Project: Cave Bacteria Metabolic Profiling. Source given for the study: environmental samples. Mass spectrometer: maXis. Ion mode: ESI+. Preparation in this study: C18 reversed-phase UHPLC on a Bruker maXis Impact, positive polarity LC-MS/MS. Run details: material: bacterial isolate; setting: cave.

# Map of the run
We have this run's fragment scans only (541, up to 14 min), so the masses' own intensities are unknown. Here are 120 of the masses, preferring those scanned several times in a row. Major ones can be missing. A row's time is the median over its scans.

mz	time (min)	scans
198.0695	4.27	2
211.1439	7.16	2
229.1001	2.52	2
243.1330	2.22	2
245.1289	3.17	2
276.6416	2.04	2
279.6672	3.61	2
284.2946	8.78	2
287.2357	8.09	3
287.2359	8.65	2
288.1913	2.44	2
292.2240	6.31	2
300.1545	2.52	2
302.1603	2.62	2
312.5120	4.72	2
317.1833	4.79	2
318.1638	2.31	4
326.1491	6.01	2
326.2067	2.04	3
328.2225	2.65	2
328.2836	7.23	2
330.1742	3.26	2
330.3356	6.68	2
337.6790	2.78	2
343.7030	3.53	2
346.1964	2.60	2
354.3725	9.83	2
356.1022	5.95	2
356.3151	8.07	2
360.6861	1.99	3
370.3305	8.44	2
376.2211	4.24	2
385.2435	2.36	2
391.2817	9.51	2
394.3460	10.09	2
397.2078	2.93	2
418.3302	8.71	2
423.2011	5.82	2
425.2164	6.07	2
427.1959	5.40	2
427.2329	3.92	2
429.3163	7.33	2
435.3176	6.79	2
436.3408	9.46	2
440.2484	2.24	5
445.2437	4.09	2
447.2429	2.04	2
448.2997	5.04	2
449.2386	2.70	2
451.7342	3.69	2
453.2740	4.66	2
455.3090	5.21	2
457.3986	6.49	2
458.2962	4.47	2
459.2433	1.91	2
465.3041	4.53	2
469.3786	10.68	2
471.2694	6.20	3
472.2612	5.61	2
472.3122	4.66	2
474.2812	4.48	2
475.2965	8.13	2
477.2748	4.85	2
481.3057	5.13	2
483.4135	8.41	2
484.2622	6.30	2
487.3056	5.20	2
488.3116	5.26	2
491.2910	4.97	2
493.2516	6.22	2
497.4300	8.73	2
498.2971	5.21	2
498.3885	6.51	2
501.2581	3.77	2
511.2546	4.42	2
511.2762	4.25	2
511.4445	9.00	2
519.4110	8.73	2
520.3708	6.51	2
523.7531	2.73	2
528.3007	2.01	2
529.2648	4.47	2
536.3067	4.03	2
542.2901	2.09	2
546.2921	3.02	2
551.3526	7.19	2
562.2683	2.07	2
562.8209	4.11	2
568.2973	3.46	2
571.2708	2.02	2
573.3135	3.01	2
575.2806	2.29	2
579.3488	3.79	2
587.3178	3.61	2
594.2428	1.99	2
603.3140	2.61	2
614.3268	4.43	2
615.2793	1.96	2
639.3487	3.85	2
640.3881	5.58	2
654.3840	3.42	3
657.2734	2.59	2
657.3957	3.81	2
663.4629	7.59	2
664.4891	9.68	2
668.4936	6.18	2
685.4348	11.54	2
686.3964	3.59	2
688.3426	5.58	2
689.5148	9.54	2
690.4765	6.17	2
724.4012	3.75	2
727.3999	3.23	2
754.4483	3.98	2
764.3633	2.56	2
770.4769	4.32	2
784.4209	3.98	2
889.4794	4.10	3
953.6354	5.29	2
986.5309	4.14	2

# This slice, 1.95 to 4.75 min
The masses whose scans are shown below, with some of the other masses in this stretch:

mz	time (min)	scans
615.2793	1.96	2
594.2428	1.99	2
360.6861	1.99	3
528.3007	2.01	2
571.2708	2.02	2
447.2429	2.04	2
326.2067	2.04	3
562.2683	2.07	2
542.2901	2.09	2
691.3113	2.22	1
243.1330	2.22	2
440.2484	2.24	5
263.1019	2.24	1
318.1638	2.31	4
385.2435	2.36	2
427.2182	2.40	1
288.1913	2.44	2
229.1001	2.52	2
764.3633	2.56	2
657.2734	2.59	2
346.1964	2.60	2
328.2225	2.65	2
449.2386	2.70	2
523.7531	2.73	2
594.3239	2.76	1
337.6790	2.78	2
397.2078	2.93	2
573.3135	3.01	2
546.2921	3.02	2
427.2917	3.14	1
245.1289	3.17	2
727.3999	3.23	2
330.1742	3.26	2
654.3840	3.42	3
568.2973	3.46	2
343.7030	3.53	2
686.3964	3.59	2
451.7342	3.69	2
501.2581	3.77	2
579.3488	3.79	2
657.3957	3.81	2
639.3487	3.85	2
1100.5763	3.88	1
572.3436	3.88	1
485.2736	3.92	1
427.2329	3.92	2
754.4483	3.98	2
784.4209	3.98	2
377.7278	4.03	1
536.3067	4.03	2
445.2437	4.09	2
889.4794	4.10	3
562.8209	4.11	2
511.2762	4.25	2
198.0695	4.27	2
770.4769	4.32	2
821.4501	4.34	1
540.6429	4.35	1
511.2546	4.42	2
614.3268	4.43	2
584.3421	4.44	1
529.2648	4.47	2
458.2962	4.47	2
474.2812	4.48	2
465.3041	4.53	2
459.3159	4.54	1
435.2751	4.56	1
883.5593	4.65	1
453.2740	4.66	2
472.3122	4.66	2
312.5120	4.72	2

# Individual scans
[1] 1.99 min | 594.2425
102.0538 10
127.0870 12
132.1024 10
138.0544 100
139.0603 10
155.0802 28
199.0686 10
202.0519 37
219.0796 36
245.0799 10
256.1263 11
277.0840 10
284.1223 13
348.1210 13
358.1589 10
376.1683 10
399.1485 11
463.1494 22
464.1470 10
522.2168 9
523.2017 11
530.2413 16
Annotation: C23H40N5O11S+; most likely C23H39N5O11S as [M+H]+. No structure assigned.
Assigned peaks: 256.1263 C6H18N5O6+; 138.0544 C7H8NO2+; 132.1024 C6H14NO2+; 127.0870 C6H11N2O+

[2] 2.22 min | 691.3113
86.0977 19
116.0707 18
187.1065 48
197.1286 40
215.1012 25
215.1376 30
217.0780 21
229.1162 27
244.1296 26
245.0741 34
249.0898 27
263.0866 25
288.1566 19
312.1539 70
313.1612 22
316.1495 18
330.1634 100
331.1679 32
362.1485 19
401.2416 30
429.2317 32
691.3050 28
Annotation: Best ion formula, uncertain: C28H47N6O14+.
Assigned peaks: 244.1296 C10H18N3O4+; 197.1286 C10H17N2O2+; 116.0707 C5H10NO2+; 86.0977 C5H12N+

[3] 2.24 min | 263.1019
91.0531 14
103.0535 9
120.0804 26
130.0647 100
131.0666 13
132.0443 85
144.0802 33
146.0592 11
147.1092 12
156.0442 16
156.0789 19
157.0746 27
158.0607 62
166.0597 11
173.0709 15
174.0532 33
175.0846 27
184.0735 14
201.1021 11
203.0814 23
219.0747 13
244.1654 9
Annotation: Ranked ion formulas (unconfirmed): C13H15N2O4+, score 0.86. If right, neutral C13H14N2O4, [M+H]+. Assuming C13H15N2O4+: fragment formulas: 219.0747 C11H11N2O3+, 203.0814 C11H11N2O2+, 201.1021 C12H13N2O+, 174.0532 C10H8NO2+, 173.0709 C10H9N2O+, 158.0607 C10H8NO+, 157.0746 C10H9N2+, 156.0442 C10H6NO+, 146.0592 C9H8NO+, 144.0802 C10H10N+, 132.0443 C8H6NO+, 130.0647 C9H8N+, 120.0804 C8H10N+, 103.0535 C8H7+, 91.0531 C7H7+. Losses from the precursor: C2H4O2 to 203.0814.

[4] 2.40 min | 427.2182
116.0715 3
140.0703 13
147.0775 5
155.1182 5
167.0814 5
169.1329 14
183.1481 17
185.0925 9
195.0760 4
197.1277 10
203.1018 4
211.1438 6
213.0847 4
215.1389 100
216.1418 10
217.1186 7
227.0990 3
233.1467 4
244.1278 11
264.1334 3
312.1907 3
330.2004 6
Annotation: Ion formula C19H31N4O7+; adduct and structure open.
Assigned peaks: 330.2004 C15H28N3O5+ (loss of C4H3NO2); 244.1278 C10H18N3O4+; 217.1186 C9H17N2O4+; 215.1389 C10H19N2O3+; 211.1438 C11H19N2O2+; 197.1277 C10H17N2O2+; 195.0760 C9H11N2O3+; 185.0925 C8H13N2O3+; 183.1481 C10H19N2O+; 169.1329 C9H17N2O+; 167.0814 C8H11N2O2+; 155.1182 C8H15N2O+; 147.0775 C5H11N2O3+; 140.0703 C7H10NO2+
Chance of each structure for C19H32N4O8 [M+H-H2O]+: CC(C)C(NC(=O)C1CCCN1C(=O)C(NC(=O)C(N)CCC(=O)O)C(C)O)C(=O)O (in silico) (0.17); none of these (0.83)

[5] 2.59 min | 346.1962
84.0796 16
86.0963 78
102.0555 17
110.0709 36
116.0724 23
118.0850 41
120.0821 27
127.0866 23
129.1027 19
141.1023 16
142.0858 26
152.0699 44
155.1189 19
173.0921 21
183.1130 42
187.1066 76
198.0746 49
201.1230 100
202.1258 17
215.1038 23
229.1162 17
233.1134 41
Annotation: C15H28N3O6+; most likely C15H27N3O6 as [M+H]+. No structure assigned.
Assigned peaks: 233.1134 C9H17N2O5+; 229.1162 C10H17N2O4+; 215.1038 C9H15N2O4+; 201.1230 C9H17N2O3+; 187.1066 C8H15N2O3+; 183.1130 C9H15N2O2+; 173.0921 C7H13N2O3+; 155.1189 C8H15N2O+; 152.0699 C8H10NO2+; 142.0858 C7H12NO2+; 141.1023 C7H13N2O+; 129.1027 C6H13N2O+; 127.0866 C6H11N2O+; 120.0821 C8H10N+; 118.0850 C5H12NO2+; 116.0724 C5H10NO2+; 110.0709 C5H8N3+; 102.0555 C4H8NO2+; 86.0963 C5H12N+; 84.0796 C5H10N+

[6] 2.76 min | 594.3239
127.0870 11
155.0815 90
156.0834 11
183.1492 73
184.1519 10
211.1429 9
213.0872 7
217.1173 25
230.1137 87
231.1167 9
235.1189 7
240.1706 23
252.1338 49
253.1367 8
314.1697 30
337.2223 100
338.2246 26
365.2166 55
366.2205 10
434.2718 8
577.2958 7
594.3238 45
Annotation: C27H44N7O8+; most likely C27H43N7O8 as [M+H]+. No structure assigned.
Assigned peaks: 594.3238 precursor; 577.2958 C27H41N6O8+ (loss of NH3); 252.1338 C12H18N3O3+; 240.1706 C12H22N3O2+; 183.1492 C10H19N2O+; 155.0815 C7H11N2O2+; 127.0870 C6H11N2O+
Chance of each structure for C27H43N7O8 [M+H]+: CCC(C)C(NC(=O)C1CCCN1C(=O)CNC(=O)C1CCCN1)C(=O)N1CCCC1C(=O)NC(CC(N)=O)C(=O)O (0.43); none of these (0.57)

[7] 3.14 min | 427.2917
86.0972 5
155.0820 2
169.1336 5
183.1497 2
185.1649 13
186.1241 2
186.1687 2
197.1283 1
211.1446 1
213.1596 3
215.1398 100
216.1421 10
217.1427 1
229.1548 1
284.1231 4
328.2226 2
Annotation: C21H39N4O5+; most likely C21H38N4O5 as [M+H]+. No structure assigned.
Assigned peaks: 215.1398 C10H19N2O3+; 185.1649 C10H21N2O+; 169.1336 C9H17N2O+; 86.0972 C5H12N+

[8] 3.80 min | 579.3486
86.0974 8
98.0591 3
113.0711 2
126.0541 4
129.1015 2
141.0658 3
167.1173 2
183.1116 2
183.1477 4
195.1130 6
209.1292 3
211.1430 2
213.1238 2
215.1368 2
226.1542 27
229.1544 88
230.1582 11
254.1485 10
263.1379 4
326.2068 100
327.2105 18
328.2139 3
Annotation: C28H47N6O7+; most likely C28H46N6O7 as [M+H]+. No structure assigned.
Assigned peaks: 229.1544 C11H21N2O3+; 226.1542 C11H20N3O2+; 195.1130 C10H15N2O2+; 126.0541 C6H8NO2+; 86.0974 C5H12N+

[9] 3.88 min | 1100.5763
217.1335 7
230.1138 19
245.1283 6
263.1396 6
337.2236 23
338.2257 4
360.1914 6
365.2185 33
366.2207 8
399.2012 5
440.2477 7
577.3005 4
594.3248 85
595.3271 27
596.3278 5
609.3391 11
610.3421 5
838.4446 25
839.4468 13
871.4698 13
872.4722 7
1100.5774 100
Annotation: Ion formula C55H78N11O13+; adduct and structure open.
Assigned peaks: 1100.5774 precursor; 217.1335 C13H17N2O+

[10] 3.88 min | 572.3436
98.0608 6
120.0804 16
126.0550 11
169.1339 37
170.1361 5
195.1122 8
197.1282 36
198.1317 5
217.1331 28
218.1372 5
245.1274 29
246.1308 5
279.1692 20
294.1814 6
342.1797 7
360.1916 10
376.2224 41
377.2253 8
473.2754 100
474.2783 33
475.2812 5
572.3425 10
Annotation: [M+H]+ of C30H45N5O6; a weak lead is CC(C)CC(NC(=O)C(Cc1ccccc1)NC(=O)C1CCCN1C(=O)C1CCCN1C(=O)C(N)C(C)C)C(=O)O or something close to it.
Assigned peaks: 572.3425 precursor; 473.2754 C25H37N4O5+ (loss of C5H9NO); 294.1814 C15H24N3O3+; 217.1331 C13H17N2O+; 197.1282 C10H17N2O2+; 195.1122 C10H15N2O2+; 169.1339 C9H17N2O+; 126.0550 C6H8NO2+; 120.0804 C8H10N+; 98.0608 C5H8NO+

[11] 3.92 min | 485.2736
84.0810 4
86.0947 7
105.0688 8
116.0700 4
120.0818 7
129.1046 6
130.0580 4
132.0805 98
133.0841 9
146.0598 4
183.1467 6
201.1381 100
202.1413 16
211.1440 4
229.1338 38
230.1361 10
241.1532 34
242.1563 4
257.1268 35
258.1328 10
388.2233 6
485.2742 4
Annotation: C26H37N4O5+; most likely C26H36N4O5 as [M+H]+. No structure assigned.
Assigned peaks: 485.2742 precursor; 388.2233 C21H30N3O4+ (loss of C5H7NO); 229.1338 C14H17N2O+; 201.1381 C13H17N2+; 146.0598 C9H8NO+; 132.0805 C9H10N+; 120.0818 C8H10N+; 105.0688 C8H9+; 86.0947 C5H12N+; 84.0810 C5H10N+

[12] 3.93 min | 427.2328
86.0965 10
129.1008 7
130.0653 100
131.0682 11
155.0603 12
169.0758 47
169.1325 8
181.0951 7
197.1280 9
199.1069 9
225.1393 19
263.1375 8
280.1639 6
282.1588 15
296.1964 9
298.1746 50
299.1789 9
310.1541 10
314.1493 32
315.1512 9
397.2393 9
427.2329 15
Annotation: Ranked ion formulas (unconfirmed): C23H31N4O4+, score 0.15. Low-mass fragments fit 86.0965 C5H12N+.

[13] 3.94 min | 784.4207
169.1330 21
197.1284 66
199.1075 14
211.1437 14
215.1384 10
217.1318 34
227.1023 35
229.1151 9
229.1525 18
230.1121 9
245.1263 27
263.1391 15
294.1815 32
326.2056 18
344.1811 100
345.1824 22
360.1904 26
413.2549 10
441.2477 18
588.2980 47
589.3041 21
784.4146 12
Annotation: C39H58N7O10+; most likely C39H57N7O10 as [M+H]+. No structure assigned.
Assigned peaks: 294.1815 C15H24N3O3+; 263.1391 C14H19N2O3+; 229.1525 C11H21N2O3+; 229.1151 C5H17N4O6+; 215.1384 C10H19N2O3+; 211.1437 C11H19N2O2+; 199.1075 C9H15N2O3+; 197.1284 C10H17N2O2+; 169.1330 C9H17N2O+
Chance of each structure for C39H57N7O10 [M+H]+: CC(C)C(NC(=O)C(CCC(=O)O)NC(=O)C1CCCN1C(=O)C(Cc1ccccc1)NC(=O)C1CCCN1C(=O)C(NC(=O)C1CCCN1)C(C)C)C(=O)O (in silico) (0.07); CC(C)C(N)C(=O)N1CCCC1C(=O)N1CCCC1C(=O)NC(Cc1ccccc1)C(=O)N1CCCC1C(=O)NC(CCC(=O)O)C(=O)NC(C(=O)O)C(C)C (in silico) (0.04); none of these (0.89)

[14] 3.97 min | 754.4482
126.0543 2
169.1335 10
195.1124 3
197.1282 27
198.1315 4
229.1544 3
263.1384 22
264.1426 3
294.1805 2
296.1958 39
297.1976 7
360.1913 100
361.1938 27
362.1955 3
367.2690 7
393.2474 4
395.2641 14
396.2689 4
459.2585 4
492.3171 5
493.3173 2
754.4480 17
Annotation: C39H60N7O8+; most likely C39H59N7O8 as [M+H]+. No structure assigned.
Assigned peaks: 754.4480 precursor; 263.1384 C14H19N2O3+; 197.1282 C10H17N2O2+; 169.1335 C9H17N2O+
Chance of each structure for C39H59N7O8 [M+H]+: CC(C)C(N)C(=O)N1CCCC1C(=O)NC(C(=O)NC(C(=O)N1CCCC1C(=O)N1CCCC1C(=O)NC(Cc1ccccc1)C(=O)O)C(C)C)C(C)C (in silico) (0.12); none of these (0.88)

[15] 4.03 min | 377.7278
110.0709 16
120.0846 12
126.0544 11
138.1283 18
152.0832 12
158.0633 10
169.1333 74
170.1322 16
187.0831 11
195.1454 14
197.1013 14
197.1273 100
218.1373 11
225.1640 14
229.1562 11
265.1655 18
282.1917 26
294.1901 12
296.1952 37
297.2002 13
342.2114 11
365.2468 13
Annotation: Low-mass fragments fit 138.1283 C9H16N+.

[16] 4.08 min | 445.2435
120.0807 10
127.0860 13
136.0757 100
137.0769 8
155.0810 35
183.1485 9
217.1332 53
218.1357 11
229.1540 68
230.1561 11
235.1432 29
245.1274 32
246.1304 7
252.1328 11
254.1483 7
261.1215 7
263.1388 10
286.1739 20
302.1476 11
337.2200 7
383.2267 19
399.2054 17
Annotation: Ranked ion formulas (unconfirmed): C23H33N4O5+, score 0.09. Losses from the precursor: C2H6O to 399.2054.

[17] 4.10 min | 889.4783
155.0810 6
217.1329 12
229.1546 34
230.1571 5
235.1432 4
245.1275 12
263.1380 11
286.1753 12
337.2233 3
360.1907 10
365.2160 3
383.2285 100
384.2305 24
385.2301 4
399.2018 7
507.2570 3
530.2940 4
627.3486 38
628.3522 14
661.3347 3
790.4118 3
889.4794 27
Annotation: [M+H]+ of C46H64N8O10; a weak lead is CCC(C)C(NC(=O)C1CCCN1C(=O)CNC(=O)C1CCCN1C(=O)C(Cc1ccccc1)NC(=O)C1CCCN1C(=O)C(Cc1ccc(O)cc1)NC(=O)C(N)C(C)C)C(=O)O or something close to it.
Assigned peaks: 889.4794 precursor; 217.1329 C13H17N2O+; 155.0810 C7H11N2O2+
Chance of each structure for C46H64N8O10 [M+H]+: CCC(C)C(NC(=O)C1CCCN1C(=O)CNC(=O)C1CCCN1C(=O)C(Cc1ccccc1)NC(=O)C1CCCN1C(=O)C(Cc1ccc(O)cc1)NC(=O)C(N)C(C)C)C(=O)O (0.38); none of these (0.62)

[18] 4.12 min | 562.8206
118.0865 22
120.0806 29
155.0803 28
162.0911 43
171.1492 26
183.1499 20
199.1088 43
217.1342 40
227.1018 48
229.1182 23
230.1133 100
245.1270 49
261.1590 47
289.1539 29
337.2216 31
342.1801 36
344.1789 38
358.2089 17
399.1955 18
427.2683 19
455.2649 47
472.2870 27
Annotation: Low-mass fragments fit 118.0865 C5H12NO2+.

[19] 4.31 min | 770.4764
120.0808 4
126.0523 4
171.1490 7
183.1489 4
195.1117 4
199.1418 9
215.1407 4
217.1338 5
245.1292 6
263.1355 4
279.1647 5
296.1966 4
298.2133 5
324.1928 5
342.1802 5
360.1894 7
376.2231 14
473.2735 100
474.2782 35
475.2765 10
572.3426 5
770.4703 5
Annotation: C40H64N7O8+; most likely C40H63N7O8 as [M+H]+. No structure assigned. A better scan would help confirm this.
Assigned peaks: 279.1647 C10H23N4O5+; 245.1292 C14H17N2O2+; 217.1338 C13H17N2O+; 183.1489 C10H19N2O+; 171.1490 C9H19N2O+; 120.0808 C8H10N+
Chance of each structure for C40H63N7O8 [M+H]+: CC(C)CC(NC(=O)C(Cc1ccccc1)NC(=O)C1CCCN1C(=O)C1CCCN1C(=O)C(NC(=O)C(NC(=O)C(N)C(C)C)C(C)C)C(C)C)C(=O)O (in silico) (0.11); none of these (0.89)

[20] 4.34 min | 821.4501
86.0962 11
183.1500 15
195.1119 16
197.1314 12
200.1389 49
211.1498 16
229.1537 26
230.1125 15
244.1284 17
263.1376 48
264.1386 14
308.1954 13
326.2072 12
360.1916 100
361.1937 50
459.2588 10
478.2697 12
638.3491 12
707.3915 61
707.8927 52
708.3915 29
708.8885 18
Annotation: Low-mass fragments fit 86.0962 C5H12N+.

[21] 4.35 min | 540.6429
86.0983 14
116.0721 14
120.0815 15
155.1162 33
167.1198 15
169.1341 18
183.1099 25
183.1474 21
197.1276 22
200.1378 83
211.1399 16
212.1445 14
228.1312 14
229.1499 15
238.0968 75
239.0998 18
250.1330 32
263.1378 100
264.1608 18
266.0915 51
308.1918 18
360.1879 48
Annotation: Low-mass fragments fit 167.1198 C9H15N2O+, 116.0721 C5H10NO2+, 86.0983 C5H12N+.

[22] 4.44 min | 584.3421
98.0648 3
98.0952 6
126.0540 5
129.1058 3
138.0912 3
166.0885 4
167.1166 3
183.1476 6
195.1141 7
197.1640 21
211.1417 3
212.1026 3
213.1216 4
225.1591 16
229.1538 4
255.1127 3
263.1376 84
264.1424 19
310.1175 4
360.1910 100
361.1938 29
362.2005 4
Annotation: C31H46N5O6+; most likely C31H45N5O6 as [M+H]+. No structure assigned.
Assigned peaks: 225.1591 C12H21N2O2+; 197.1640 C11H21N2O+; 195.1141 C10H15N2O2+; 126.0540 C6H8NO2+; 98.0952 C6H12N+

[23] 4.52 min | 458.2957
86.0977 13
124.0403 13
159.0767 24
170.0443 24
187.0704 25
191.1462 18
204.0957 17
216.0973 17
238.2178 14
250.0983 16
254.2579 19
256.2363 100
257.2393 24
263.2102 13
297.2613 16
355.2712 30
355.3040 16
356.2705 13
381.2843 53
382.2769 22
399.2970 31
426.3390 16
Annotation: Low-mass fragments fit 86.0977 C5H12N+.

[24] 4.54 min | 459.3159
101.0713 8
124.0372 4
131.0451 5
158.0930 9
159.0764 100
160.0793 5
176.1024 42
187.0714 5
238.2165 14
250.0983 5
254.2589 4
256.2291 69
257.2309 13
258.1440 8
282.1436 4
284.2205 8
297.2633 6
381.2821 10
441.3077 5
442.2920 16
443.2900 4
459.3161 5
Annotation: C22H43N4O6+; most likely C22H42N4O6 as [M+H]+. No structure assigned.
Assigned peaks: 459.3161 precursor; 443.2900 C21H39N4O6+ (loss of CH4); 442.2920 C22H40N3O6+ (loss of NH3); 441.3077 C22H41N4O5+ (loss of H2O); 297.2633 C16H33N4O+; 284.2205 C16H30NO3+; 258.1440 C11H20N3O4+; 256.2291 C15H30NO2+; 238.2165 C15H28NO+; 187.0714 C7H11N2O4+; 176.1024 C6H14N3O3+; 159.0764 C6H11N2O3+; 158.0930 C6H12N3O2+; 131.0451 C4H7N2O3+; 101.0713 C4H9N2O+

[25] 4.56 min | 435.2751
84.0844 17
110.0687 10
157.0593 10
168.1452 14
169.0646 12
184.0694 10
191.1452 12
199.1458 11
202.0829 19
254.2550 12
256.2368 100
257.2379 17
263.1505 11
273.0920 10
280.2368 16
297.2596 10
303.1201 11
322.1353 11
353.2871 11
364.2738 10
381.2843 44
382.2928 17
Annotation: No annotation.

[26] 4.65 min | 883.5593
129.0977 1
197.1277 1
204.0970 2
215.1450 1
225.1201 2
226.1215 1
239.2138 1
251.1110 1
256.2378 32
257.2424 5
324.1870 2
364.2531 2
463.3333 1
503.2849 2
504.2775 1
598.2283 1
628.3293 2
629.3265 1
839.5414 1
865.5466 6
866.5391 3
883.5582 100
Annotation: Best ion formula, uncertain: C41H75N10O11+.
Assigned peaks: 883.5582 precursor; 866.5391 C41H72N9O11+ (loss of NH3); 865.5466 C41H73N10O10+ (loss of H2O); 629.3265 C26H45N8O10+; 628.3293 C27H46N7O10+; 256.2378 C14H30N3O+
Chance of each structure for C41H74N10O11 [M+H]+: Fusaricidin A, CC1NC(=O)C(CC(N)=O)NC(=O)C(C(C)O)NC(=O)C(C(C)C)NC(=O)C(C(C)C)NC(=O)C(NC(=O)CC(O)CCCCCCCCCCCCNC(=N)N)C(C)OC1=O (0.44); none of these (0.56)

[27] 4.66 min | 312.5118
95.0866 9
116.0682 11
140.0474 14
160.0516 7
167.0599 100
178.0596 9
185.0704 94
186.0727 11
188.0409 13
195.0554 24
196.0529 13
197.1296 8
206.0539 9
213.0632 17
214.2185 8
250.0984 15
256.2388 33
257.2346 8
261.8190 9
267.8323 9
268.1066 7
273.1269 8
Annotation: Low-mass fragments fit 95.0866 C7H11+.

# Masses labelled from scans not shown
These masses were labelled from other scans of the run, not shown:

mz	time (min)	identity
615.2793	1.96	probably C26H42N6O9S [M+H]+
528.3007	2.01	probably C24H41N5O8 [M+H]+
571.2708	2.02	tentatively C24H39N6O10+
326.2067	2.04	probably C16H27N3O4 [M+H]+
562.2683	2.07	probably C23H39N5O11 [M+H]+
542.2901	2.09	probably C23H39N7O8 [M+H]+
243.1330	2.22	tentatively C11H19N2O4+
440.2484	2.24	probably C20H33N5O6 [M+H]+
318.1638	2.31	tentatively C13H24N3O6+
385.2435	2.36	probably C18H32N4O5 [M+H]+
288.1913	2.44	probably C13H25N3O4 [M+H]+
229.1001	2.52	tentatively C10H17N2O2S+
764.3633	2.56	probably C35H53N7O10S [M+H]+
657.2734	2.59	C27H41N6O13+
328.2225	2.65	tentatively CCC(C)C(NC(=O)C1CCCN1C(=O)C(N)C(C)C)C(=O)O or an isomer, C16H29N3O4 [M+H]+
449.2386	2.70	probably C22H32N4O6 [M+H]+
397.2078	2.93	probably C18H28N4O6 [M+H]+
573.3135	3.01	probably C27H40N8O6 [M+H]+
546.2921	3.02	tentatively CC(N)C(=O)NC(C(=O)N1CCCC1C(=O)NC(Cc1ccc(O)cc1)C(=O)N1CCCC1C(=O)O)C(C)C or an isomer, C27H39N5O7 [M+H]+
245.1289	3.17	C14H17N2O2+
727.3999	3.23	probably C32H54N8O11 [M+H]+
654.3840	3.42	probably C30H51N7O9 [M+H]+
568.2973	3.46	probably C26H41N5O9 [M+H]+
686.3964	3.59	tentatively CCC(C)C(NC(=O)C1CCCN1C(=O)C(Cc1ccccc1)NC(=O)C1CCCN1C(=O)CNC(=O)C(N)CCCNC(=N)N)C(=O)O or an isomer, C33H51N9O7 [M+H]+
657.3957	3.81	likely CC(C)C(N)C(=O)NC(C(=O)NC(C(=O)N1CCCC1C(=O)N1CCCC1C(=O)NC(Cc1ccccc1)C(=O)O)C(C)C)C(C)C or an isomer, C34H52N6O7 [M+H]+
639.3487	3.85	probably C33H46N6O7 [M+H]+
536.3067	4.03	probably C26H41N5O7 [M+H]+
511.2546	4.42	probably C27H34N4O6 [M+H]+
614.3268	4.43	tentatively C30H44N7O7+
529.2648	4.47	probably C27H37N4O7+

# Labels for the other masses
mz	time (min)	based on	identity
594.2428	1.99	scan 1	probably C23H39N5O11S [M+H]+
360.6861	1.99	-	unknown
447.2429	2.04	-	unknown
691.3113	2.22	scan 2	tentatively C28H47N6O14+
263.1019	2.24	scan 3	unknown
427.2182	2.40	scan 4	C19H31N4O7+
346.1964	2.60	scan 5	probably C15H27N3O6 [M+H]+
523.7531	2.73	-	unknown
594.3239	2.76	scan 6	probably C27H43N7O8 [M+H]+
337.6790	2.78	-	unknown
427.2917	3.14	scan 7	probably C21H38N4O5 [M+H]+
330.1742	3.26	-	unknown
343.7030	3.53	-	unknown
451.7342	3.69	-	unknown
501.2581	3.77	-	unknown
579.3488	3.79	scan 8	probably C28H46N6O7 [M+H]+
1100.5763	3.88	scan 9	C55H78N11O13+
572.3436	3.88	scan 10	tentatively CC(C)CC(NC(=O)C(Cc1ccccc1)NC(=O)C1CCCN1C(=O)C1CCCN1C(=O)C(N)C(C)C)C(=O)O or an isomer, C30H45N5O6 [M+H]+
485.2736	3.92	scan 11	probably C26H36N4O5 [M+H]+
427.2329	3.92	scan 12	unknown
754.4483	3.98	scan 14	probably C39H59N7O8 [M+H]+
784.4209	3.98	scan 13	probably C39H57N7O10 [M+H]+
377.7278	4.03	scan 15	unknown
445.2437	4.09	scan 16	unknown
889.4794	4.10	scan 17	tentatively CCC(C)C(NC(=O)C1CCCN1C(=O)CNC(=O)C1CCCN1C(=O)C(Cc1ccccc1)NC(=O)C1CCCN1C(=O)C(Cc1ccc(O)cc1)NC(=O)C(N)C(C)C)C(=O)O or an isomer, C46H64N8O10 [M+H]+
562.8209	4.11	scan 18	unknown
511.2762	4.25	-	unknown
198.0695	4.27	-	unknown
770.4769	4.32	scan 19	probably C40H63N7O8 [M+H]+
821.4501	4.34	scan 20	unknown
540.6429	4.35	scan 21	unknown
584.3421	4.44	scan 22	probably C31H45N5O6 [M+H]+
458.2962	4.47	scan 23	unknown
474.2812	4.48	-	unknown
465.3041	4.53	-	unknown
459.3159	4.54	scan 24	probably C22H42N4O6 [M+H]+
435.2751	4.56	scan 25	unknown
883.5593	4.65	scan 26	tentatively C41H75N10O11+
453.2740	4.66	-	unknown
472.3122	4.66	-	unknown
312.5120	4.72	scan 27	unknown